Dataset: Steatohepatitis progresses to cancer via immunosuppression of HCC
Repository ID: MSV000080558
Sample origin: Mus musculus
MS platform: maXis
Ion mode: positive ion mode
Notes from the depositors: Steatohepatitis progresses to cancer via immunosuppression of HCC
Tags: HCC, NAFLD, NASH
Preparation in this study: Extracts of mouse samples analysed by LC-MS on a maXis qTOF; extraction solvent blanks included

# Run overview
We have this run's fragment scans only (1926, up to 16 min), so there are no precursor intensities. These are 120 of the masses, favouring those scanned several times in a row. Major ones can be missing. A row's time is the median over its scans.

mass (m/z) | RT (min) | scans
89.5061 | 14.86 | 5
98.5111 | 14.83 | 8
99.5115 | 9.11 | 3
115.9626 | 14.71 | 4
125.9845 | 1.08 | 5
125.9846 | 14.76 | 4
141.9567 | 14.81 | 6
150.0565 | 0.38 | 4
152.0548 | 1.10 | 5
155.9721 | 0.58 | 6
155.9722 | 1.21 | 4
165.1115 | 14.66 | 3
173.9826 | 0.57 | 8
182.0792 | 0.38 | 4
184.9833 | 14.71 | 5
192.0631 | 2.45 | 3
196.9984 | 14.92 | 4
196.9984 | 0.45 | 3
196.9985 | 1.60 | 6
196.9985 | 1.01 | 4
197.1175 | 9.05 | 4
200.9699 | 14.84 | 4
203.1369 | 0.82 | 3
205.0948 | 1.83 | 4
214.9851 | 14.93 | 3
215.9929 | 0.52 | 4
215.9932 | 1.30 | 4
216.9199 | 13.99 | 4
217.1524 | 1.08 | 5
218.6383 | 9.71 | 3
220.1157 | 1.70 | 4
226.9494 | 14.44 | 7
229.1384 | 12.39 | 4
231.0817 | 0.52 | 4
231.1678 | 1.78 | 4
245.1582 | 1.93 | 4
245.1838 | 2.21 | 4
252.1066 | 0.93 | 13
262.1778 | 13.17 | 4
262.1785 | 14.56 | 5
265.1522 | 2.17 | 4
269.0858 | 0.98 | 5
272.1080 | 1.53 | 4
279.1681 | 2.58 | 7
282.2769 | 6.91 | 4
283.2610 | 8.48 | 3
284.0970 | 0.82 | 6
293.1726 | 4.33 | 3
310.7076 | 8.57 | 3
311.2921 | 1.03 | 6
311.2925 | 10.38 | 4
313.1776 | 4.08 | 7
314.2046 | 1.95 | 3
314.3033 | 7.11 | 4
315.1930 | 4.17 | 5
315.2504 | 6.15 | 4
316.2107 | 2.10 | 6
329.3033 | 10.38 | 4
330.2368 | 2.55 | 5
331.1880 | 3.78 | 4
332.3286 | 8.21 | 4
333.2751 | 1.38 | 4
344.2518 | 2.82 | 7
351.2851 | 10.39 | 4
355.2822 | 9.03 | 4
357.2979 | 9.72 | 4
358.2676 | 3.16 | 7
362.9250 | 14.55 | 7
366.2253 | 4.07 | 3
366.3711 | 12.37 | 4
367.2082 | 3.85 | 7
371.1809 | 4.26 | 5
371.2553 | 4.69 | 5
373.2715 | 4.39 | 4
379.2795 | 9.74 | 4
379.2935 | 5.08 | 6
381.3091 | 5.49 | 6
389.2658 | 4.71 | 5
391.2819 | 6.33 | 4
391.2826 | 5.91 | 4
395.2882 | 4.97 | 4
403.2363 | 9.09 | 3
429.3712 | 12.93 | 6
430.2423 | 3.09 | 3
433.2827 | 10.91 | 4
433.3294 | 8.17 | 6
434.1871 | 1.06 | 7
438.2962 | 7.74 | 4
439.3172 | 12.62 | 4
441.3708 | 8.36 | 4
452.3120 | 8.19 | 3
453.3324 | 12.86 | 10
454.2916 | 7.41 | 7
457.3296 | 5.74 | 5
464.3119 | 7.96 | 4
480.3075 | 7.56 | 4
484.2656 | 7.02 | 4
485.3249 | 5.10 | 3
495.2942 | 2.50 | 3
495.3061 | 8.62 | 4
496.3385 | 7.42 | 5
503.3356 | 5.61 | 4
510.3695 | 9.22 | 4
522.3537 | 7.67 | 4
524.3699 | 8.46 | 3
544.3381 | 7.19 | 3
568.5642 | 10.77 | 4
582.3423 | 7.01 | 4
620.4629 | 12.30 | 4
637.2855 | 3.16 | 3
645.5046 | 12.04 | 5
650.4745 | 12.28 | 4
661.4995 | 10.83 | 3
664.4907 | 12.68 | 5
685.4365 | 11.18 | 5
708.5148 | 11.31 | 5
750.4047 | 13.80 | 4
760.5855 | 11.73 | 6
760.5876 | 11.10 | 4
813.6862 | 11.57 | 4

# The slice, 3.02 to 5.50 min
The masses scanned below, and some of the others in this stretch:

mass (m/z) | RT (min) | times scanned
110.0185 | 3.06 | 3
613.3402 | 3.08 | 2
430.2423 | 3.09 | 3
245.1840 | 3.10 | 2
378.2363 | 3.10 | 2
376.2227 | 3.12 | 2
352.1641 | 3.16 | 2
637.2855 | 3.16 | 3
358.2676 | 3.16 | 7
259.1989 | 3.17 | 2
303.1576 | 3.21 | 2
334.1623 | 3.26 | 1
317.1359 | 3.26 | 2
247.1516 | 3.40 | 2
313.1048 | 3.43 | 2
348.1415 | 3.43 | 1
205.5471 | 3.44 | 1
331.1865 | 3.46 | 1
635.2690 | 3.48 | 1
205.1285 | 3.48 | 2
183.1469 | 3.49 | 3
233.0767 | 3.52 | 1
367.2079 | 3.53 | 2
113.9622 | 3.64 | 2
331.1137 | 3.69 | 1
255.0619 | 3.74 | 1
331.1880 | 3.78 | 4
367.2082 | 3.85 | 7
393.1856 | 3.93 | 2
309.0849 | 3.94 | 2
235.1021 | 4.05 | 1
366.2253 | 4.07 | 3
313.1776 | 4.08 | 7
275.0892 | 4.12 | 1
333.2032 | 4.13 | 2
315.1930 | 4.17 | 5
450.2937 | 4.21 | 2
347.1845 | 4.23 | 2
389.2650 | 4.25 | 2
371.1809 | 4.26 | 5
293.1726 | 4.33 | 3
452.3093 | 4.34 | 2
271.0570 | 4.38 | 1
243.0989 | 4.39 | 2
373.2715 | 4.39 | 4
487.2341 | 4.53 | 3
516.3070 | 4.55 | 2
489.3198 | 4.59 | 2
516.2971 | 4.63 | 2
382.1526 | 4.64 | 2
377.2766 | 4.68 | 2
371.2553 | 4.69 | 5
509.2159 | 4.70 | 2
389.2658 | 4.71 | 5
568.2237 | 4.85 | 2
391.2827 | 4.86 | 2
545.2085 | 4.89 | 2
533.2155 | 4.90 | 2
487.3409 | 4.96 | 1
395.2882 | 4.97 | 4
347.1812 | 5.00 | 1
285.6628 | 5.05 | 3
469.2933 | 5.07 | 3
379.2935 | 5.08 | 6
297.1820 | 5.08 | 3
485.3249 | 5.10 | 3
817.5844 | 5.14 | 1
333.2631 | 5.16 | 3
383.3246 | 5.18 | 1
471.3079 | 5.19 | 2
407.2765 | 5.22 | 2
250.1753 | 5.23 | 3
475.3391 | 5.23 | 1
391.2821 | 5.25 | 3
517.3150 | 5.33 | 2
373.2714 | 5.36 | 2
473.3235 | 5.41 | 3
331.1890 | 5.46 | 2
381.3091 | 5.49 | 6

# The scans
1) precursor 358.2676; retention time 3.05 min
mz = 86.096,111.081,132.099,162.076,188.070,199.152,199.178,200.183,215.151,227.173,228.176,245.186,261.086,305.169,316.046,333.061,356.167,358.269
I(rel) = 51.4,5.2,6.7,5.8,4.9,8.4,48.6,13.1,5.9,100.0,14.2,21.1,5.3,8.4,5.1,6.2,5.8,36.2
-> Composition C18H36N3O4+; not identified further. This scan alone may not settle the call. Estimated probability 0.93.
Fragment ions:
358.269: C18H36N3O4+ (precursor)
245.186: C12H25N2O3+
227.173: C12H23N2O2+
188.070: C11H10NO2+
162.076: C6H12NO4+
111.081: C7H11O+
86.096: C5H12N+
Possible structures for C18H35N3O4 [M+H]+ (probability):
Leu-leu-leu, CC(C)CC(N)C(=O)NC(CC(C)C)C(=O)NC(CC(C)C)C(=O)O (15%)
Ile-Ile-Ile, CCC(C)C(N)C(=O)NC(C(=O)NC(C(=O)O)C(C)CC)C(C)CC (9%)
Leu-Ile-Ile, CCC(C)C(NC(=O)C(NC(=O)C(N)CC(C)C)C(C)CC)C(=O)O (5%)
Leu-Leu-Ile, CCC(C)C(NC(=O)C(CC(C)C)NC(=O)C(N)CC(C)C)C(=O)O (5%)
Leu-Ile-Leu, CCC(C)C(NC(=O)C(N)CC(C)C)C(=O)NC(CC(C)C)C(=O)O (4%)
not listed (62%)

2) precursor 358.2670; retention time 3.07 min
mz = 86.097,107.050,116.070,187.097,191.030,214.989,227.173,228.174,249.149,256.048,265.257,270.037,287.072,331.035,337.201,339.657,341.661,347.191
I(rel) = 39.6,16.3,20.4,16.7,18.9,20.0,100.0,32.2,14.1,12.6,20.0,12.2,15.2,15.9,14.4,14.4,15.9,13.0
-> Composition C18H36N3O4+; not identified further. This scan alone may not settle the call.

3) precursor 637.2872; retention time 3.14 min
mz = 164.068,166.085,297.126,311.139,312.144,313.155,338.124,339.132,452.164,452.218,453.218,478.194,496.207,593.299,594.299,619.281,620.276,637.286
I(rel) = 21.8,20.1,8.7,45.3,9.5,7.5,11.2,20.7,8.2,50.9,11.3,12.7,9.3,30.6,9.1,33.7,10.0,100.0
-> Likely formula C33H40N4O9 ([M+H]+, ion C33H41N4O9+). Estimated probability 0.88.
Fragment ions:
637.286: C33H41N4O9+ (precursor)
619.281: C33H39N4O8+ (H2O lost)
593.299: C32H41N4O7+ (CO2 lost)
452.164: C20H26N3O9+
338.124: C16H20NO7+
313.155: C18H21N2O3+
311.139: C18H19N2O3+
166.085: C9H12NO2+
Possible structures for C33H40N4O9 [M+H]+ (probability):
CC1=C(CCC(=O)O)C(=Cc2[nH]c(CC3NC(=O)C(C(O)CO)=C3C)c(C)c2CCC(=O)O)N=C1C=C1NC(=O)C(C)=C1CCO (in silico) (6%)
Cc1c(C=O)[nH]c(Cc2[nH]c3c(c2C)C(=O)C(C(=O)O)C3c2[nH]c(CC3NC(=O)C(CO)C3C)c(C)c2CCC(=O)O)c1CCO (in silico) (4%)
not listed (90%)

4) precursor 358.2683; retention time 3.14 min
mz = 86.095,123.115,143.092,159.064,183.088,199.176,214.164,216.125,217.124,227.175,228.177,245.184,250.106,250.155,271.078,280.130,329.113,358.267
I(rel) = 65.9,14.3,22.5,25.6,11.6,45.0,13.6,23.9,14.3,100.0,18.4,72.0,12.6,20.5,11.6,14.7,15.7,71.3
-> Composition C18H36N3O4+; not identified further. This scan alone may not settle the call. Estimated probability 0.91.
Fragment ions:
358.267: C18H36N3O4+ (precursor)
245.184: C12H25N2O3+
227.175: C12H23N2O2+
216.125: C10H18NO4+
159.064: C7H11O4+
86.095: C5H12N+
Possible structures for C18H35N3O4 [M+H]+ (probability):
Leu-leu-leu, CC(C)CC(N)C(=O)NC(CC(C)C)C(=O)NC(CC(C)C)C(=O)O (15%)
Ile-Ile-Ile, CCC(C)C(N)C(=O)NC(C(=O)NC(C(=O)O)C(C)CC)C(C)CC (9%)
Leu-Ile-Ile, CCC(C)C(NC(=O)C(NC(=O)C(N)CC(C)C)C(C)CC)C(=O)O (5%)
Leu-Leu-Ile, CCC(C)C(NC(=O)C(CC(C)C)NC(=O)C(N)CC(C)C)C(=O)O (5%)
Leu-Ile-Leu, CCC(C)C(NC(=O)C(N)CC(C)C)C(=O)NC(CC(C)C)C(=O)O (4%)
not listed (62%)

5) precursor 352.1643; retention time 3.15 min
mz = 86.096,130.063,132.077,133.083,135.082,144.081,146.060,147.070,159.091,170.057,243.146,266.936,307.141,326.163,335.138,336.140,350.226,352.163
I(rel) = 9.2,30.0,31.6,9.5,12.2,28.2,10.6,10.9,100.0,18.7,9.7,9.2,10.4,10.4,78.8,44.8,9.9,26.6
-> [M+H]+ of C20H21N3O3; probably Trp-Phe, NC(Cc1c[nH]c2ccccc12)C(=O)NC(Cc1ccccc1)C(=O)O or a near isomer. Estimated probability 0.87. Class: Carboxylic acids and derivatives.
Fragment ions:
352.163: C20H22N3O3+ (precursor)
335.138: C20H19N2O3+ (NH3 lost)
307.141: C19H19N2O2+ (CH3NO lost)
170.057: C6H8N3O3+
159.091: C10H11N2+
146.060: C9H8NO+
144.081: C10H10N+
135.082: C9H11O+
132.077: C4H10N3O2+
130.063: C9H8N+
86.096: C5H12N+

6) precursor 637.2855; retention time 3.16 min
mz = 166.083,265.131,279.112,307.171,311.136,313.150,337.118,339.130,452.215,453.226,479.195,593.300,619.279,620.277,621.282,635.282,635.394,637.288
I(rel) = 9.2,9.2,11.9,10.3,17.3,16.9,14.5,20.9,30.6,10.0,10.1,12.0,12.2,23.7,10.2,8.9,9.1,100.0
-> Likely formula C33H40N4O9 ([M+H]+, ion C33H41N4O9+). This scan alone may not settle the call. Estimated probability 0.87.
Fragment ions:
619.279: C33H39N4O8+ (H2O lost)
593.300: C32H41N4O7+ (CO2 lost)
452.215: C25H30N3O5+
307.171: C21H23O2+
279.112: C17H15N2O2+

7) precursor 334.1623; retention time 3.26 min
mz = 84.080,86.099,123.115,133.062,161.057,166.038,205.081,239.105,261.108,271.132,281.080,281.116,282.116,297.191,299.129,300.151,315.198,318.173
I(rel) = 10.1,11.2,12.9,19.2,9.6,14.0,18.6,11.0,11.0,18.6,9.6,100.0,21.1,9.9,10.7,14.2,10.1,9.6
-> Tentative composition C18H24NO5+. This scan alone may not settle the call. Estimated probability 0.81.
Fragment ions:
299.129: C18H19O4+ (H2O + NH3 lost)
281.116: C18H17O3+ (2 H2O + NH3 lost)
271.132: C17H19O3+ (CH5NO2 lost)
239.105: C16H15O2+
123.115: C9H15+
84.080: C5H10N+

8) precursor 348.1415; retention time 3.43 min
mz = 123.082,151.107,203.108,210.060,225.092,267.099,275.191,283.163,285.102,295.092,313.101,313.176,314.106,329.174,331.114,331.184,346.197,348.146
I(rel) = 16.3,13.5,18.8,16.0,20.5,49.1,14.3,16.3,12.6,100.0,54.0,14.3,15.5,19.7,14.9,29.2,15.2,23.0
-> Composition C18H22NO6+; not identified further. This scan alone may not settle the call. Much of the strong signal is not assigned to this ion.

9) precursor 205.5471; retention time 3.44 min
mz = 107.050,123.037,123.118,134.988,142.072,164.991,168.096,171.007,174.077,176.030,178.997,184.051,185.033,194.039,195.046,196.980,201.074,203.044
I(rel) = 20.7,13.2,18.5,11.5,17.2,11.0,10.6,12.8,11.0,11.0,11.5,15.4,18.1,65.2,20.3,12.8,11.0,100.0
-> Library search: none. No confident formula.

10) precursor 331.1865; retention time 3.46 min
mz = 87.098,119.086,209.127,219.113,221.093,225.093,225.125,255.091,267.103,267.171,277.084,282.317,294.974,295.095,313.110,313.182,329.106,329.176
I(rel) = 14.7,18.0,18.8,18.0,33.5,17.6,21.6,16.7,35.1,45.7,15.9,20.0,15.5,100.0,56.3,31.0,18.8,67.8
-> Tentative composition C20H27O4+. This scan alone may not settle the call. Much of the strong signal is not assigned to this ion.

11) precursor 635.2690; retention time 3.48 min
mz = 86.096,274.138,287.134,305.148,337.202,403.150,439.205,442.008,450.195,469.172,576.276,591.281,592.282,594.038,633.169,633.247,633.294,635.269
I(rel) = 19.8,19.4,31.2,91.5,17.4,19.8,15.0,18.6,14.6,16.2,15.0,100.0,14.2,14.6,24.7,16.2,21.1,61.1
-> Tentative composition C33H39N4O9+. This scan alone may not settle the call. Estimated probability 0.81.
Fragment ions:
635.269: C33H39N4O9+ (precursor)
591.281: C32H39N4O7+ (CO2 lost)
576.276: C32H38N3O7+ (CHNO2 lost)
274.138: C11H20N3O5+
86.096: C5H12N+

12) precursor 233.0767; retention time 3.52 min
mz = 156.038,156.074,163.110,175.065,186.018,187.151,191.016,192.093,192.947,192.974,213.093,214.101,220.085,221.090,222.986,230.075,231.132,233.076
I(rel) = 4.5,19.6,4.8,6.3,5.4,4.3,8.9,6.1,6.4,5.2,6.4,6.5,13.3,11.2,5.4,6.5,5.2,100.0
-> Tentative composition C11H14NaO4+. Another ion of the same compound would help confirm this.

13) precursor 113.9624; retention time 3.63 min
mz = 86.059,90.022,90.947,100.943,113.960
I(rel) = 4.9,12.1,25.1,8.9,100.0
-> Reads as inorganic or metal-containing ion. This scan alone may not settle the call. Estimated probability 0.68.

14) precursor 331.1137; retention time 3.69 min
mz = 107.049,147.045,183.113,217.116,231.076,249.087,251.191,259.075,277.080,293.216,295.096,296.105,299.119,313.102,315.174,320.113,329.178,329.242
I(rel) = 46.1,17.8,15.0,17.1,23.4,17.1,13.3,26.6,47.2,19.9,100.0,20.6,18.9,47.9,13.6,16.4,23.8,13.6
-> Tentative composition C18H19O6+. This scan alone may not settle the call. Much of the strong signal is not assigned to this ion.

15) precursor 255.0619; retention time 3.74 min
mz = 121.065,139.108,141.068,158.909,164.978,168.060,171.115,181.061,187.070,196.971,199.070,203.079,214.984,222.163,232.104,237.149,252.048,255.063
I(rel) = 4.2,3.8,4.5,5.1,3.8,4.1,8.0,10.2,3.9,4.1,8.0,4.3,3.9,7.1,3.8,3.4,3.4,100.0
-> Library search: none. No confident formula. Mass differences fit C2H2O3 to 181.061.

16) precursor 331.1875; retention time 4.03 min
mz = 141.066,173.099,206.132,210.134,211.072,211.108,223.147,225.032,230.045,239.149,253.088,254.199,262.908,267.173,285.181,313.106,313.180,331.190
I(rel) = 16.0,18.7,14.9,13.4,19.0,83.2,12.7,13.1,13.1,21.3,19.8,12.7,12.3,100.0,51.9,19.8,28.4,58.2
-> Tentative composition C20H27O4+. Much of the strong signal is not assigned to this ion.

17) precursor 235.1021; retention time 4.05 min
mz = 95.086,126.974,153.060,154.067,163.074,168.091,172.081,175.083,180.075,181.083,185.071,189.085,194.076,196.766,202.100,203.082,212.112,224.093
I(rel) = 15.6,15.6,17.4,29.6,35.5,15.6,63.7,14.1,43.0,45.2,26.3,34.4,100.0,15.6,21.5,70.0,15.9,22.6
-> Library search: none. No confident formula. Mass differences fit C2H4O2 to 175.083. Low-mass fragments fit 95.086 C7H11+.

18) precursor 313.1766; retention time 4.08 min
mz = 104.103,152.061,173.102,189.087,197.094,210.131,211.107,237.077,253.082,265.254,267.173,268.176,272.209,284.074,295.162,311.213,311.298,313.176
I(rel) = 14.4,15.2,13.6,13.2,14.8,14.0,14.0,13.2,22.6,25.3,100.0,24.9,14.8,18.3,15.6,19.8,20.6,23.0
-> Tentative composition C20H25O3+. This scan alone may not settle the call. Much of the strong signal is not assigned to this ion.

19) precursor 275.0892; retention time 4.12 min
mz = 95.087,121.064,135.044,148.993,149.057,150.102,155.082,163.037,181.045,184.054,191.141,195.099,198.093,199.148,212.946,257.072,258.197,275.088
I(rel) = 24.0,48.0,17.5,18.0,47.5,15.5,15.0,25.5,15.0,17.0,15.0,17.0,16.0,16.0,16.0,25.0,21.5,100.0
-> Tentative composition C15H15O5+. This scan alone may not settle the call. Much of the strong signal is not assigned to this ion.

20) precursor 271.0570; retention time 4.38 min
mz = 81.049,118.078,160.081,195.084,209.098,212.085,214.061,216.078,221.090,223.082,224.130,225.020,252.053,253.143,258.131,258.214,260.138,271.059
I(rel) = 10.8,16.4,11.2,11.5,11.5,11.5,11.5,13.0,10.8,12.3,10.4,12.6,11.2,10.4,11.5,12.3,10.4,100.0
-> Tentative composition C15H11O5+. This scan alone may not settle the call. Much of the strong signal is not assigned to this ion.

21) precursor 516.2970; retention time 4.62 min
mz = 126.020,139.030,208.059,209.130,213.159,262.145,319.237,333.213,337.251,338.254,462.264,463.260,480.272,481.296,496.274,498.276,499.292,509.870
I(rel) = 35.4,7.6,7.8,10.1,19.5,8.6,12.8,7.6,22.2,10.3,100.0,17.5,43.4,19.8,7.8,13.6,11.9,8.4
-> Composition C26H46NO7S+; not identified further. Estimated probability 0.97.
Fragment ions:
462.264: C26H40NO4S+ (3 H2O lost)
337.251: C24H33O+
208.059: C10H10NO4+
126.020: C2H8NO3S+
Possible structures for C26H45NO7S [M+H]+ (probability):
taurohyocholic acid, CC(CCC(=O)NCCS(=O)(=O)O)C1CCC2C3C(O)C(O)C4CC(O)CCC4(C)C3CCC12C (10%)
CC(CCC(=O)NCCS(=O)(=O)O)C1CCC2C3(O)CCC4CC(O)CCC4(C)C3CC(O)C12C (3%)
not listed (87%)

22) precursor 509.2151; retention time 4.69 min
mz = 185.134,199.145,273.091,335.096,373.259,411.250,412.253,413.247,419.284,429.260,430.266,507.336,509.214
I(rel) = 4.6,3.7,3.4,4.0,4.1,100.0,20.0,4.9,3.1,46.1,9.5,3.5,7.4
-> Likely formula C24H38O8S ([M+Na]+, ion C24H38NaO8S+). Estimated probability 0.95.
Fragment ions:
509.214: C24H38NaO8S+ (precursor)
429.260: C24H38NaO5+ (SO3 lost)
411.250: C24H36NaO4+ (H2O4S lost)
Possible structures for C24H38O8S [M+Na]+ (probability):
CC(CCC(=O)O)C1CCC2C3C(O)CC4CC(OS(=O)(=O)O)CCC4(C)C3CC(=O)C12C (in silico) (13%)
CC(CCC(=O)O)C1CCC2C3C(OS(=O)(=O)O)CC4CC(=O)CCC4(C)C3CC(O)C12C (13%)
CC(CCC(=O)O)C1CCC2C3C(=O)CC4CC(O)CCC4(C)C3CC(OS(=O)(=O)O)C12C (in silico) (3%)
not listed (71%)

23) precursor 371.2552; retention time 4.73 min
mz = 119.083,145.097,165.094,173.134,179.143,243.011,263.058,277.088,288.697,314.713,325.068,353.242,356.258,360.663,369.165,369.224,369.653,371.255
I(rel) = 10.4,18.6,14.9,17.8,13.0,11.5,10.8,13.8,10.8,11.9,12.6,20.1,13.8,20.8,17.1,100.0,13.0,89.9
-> Tentative composition C24H35O3+. This scan alone may not settle the call. Much of the strong signal is not assigned to this ion.

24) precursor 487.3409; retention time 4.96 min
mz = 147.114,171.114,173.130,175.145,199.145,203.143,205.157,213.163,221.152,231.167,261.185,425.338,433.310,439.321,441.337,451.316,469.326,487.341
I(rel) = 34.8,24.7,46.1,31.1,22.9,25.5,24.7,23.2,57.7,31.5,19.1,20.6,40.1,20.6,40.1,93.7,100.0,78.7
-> Composition C30H47O5+; not identified further. Estimated probability 0.97.
Fragment ions:
487.341: C30H47O5+ (precursor)
469.326: C30H45O4+ (H2O lost)
451.316: C30H43O3+ (2 H2O lost)
441.337: C29H45O3+ (CH2O2 lost)
439.321: C29H43O3+ (CH4O2 lost)
433.310: C30H41O2+ (3 H2O lost)
425.338: C29H45O2+ (CH2O3 lost)
261.185: C17H25O2+
221.152: C14H21O2+
213.163: C16H21+
205.157: C14H21O+
203.143: C14H19O+

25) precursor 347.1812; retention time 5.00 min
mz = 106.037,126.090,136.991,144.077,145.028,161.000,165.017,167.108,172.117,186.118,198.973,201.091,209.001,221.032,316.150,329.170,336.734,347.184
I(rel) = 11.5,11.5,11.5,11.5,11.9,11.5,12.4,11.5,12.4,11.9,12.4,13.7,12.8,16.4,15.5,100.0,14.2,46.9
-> Tentative composition C20H27O5+. This scan alone may not settle the call.

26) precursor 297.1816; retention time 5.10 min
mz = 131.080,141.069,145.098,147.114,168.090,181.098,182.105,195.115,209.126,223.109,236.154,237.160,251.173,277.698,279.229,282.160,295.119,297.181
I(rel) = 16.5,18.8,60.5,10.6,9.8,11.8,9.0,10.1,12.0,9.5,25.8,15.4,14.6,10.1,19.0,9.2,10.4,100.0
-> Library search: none. No confident formula. Mass differences fit C2H4O2 to 237.160. Low-mass fragments fit 131.080 C5H11N2O2+.

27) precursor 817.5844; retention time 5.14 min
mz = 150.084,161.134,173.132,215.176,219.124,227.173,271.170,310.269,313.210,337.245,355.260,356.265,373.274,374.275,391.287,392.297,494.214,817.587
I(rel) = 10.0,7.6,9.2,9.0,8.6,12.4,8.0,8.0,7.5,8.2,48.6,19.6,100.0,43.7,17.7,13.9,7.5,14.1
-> Tentative composition C48H81O10+. Estimated probability 0.85.
Fragment ions:
817.587: C48H81O10+ (precursor)
391.287: C24H39O4+
373.274: C24H37O3+
355.260: C24H35O2+
271.170: C18H23O2+
219.124: C10H19O5+
173.132: C13H17+

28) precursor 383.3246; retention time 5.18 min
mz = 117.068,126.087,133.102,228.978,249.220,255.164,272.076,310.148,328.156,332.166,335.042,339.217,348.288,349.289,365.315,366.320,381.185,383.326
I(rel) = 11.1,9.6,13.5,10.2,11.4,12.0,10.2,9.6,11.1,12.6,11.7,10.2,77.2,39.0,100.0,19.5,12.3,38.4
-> Likely formula C22H42N2O3 ([M+H]+, ion C22H43N2O3+). This scan alone may not settle the call. Estimated probability 0.89.
Fragment ions:
383.326: C22H43N2O3+ (precursor)
365.315: C22H41N2O2+ (H2O lost)
348.288: C22H38NO2+ (H2O + NH3 lost)
249.220: C17H29O+
133.102: C10H13+

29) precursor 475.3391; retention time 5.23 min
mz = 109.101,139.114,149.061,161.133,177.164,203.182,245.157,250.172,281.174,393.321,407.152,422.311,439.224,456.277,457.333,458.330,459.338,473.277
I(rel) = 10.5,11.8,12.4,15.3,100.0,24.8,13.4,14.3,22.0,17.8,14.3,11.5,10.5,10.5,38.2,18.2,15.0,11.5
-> Tentative composition C29H47O5+. This scan alone may not settle the call. Estimated probability 0.82.
Fragment ions:
457.333: C29H45O4+ (H2O lost)
281.174: C16H25O4+
177.164: C13H21+
161.133: C12H17+
149.061: C9H9O2+
109.101: C8H13+

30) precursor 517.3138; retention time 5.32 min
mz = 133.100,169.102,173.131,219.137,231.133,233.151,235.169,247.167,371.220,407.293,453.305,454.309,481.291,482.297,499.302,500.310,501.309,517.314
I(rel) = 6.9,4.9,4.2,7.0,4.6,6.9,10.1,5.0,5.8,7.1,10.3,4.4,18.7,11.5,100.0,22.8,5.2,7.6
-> Likely formula C30H44O7 ([M+H]+, ion C30H45O7+). Estimated probability 0.95.
Fragment ions:
517.314: C30H45O7+ (precursor)
499.302: C30H43O6+ (H2O lost)
481.291: C30H41O5+ (2 H2O lost)
407.293: C28H39O2+
371.220: C23H31O4+
247.167: C16H23O2+
235.169: C15H23O2+
233.151: C15H21O2+
219.137: C14H19O2+
173.131: C13H17+
169.102: C13H13+
133.100: C10H13+

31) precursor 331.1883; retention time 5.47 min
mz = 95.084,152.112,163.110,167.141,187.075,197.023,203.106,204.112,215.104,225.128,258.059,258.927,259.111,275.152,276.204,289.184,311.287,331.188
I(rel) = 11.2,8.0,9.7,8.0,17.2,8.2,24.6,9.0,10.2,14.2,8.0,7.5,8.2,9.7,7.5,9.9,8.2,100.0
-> Tentative composition C20H27O4+. This scan alone may not settle the call.

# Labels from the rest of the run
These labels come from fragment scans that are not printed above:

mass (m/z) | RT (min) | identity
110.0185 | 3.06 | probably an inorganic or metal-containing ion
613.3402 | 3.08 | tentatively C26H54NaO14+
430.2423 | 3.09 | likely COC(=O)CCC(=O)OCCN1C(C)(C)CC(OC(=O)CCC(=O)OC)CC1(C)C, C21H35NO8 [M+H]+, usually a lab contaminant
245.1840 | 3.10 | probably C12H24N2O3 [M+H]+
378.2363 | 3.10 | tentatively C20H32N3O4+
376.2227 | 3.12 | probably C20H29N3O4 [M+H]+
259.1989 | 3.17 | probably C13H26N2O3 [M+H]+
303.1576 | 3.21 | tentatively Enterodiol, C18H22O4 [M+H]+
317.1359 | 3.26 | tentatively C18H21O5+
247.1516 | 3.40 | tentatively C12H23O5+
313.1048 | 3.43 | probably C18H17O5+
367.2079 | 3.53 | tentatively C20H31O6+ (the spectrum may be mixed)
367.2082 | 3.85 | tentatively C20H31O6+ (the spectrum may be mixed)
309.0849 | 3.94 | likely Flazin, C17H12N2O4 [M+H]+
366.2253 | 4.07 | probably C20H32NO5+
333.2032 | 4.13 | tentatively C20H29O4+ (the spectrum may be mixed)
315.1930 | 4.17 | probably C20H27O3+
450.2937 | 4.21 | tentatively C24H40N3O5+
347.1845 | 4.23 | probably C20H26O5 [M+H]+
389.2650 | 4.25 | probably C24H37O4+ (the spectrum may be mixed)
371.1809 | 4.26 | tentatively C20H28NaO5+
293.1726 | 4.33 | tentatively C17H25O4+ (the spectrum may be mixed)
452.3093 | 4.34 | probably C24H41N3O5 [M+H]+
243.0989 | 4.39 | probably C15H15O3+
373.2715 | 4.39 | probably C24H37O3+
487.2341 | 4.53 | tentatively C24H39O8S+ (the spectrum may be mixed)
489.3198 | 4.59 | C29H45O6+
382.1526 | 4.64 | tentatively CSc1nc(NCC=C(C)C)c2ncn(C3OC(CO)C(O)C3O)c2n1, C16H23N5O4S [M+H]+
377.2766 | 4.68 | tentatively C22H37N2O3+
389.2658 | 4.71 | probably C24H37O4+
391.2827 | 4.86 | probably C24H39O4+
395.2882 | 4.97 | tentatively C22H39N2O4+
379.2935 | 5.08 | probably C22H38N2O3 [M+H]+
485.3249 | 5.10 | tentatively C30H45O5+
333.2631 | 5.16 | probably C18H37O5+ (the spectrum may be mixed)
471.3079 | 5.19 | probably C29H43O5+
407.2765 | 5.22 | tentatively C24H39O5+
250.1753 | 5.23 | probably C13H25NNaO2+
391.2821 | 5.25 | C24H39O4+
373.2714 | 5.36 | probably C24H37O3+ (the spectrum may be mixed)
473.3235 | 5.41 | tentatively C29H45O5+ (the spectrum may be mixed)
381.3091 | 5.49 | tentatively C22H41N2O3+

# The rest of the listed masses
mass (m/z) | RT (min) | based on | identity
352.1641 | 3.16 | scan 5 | likely Trp-Phe or an isomer, C20H21N3O3 [M+H]+
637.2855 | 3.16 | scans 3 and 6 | probably C33H40N4O9 [M+H]+
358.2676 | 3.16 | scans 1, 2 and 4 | probably C18H36N3O4+
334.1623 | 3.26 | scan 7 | tentatively C18H24NO5+
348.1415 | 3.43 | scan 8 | probably C18H22NO6+ (the spectrum may be mixed)
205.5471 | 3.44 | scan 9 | unlabelled
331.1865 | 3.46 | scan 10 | tentatively C20H27O4+ (the spectrum may be mixed)
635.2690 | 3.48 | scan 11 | tentatively C33H39N4O9+
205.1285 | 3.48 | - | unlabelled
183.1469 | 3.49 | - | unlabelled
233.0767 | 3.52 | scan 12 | tentatively C11H14NaO4+
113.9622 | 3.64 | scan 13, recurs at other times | probably an inorganic or metal-containing ion (perhaps background, or a peak's tail)
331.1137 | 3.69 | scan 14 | tentatively C18H19O6+ (the spectrum may be mixed)
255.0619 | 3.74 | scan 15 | unlabelled
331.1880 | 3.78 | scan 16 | tentatively C20H27O4+ (the spectrum may be mixed)
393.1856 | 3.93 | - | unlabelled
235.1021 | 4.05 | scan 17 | unlabelled
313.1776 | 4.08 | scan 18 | tentatively C20H25O3+ (the spectrum may be mixed)
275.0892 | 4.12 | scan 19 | tentatively C15H15O5+ (the spectrum may be mixed)
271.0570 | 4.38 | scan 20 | tentatively C15H11O5+ (the spectrum may be mixed)
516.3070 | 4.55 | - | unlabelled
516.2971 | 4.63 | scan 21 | C26H46NO7S+
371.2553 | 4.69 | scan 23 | tentatively C24H35O3+ (the spectrum may be mixed)
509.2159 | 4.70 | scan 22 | probably C24H38O8S [M+Na]+
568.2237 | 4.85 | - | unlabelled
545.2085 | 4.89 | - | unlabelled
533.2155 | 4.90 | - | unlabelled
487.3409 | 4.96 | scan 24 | C30H47O5+
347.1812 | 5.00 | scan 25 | tentatively C20H27O5+
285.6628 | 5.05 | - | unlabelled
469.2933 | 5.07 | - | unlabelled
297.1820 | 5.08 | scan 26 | unlabelled
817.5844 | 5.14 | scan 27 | tentatively C48H81O10+
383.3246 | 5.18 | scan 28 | probably C22H42N2O3 [M+H]+
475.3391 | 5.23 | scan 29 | tentatively C29H47O5+
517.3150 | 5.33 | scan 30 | probably C30H44O7 [M+H]+
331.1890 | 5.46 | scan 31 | tentatively C20H27O4+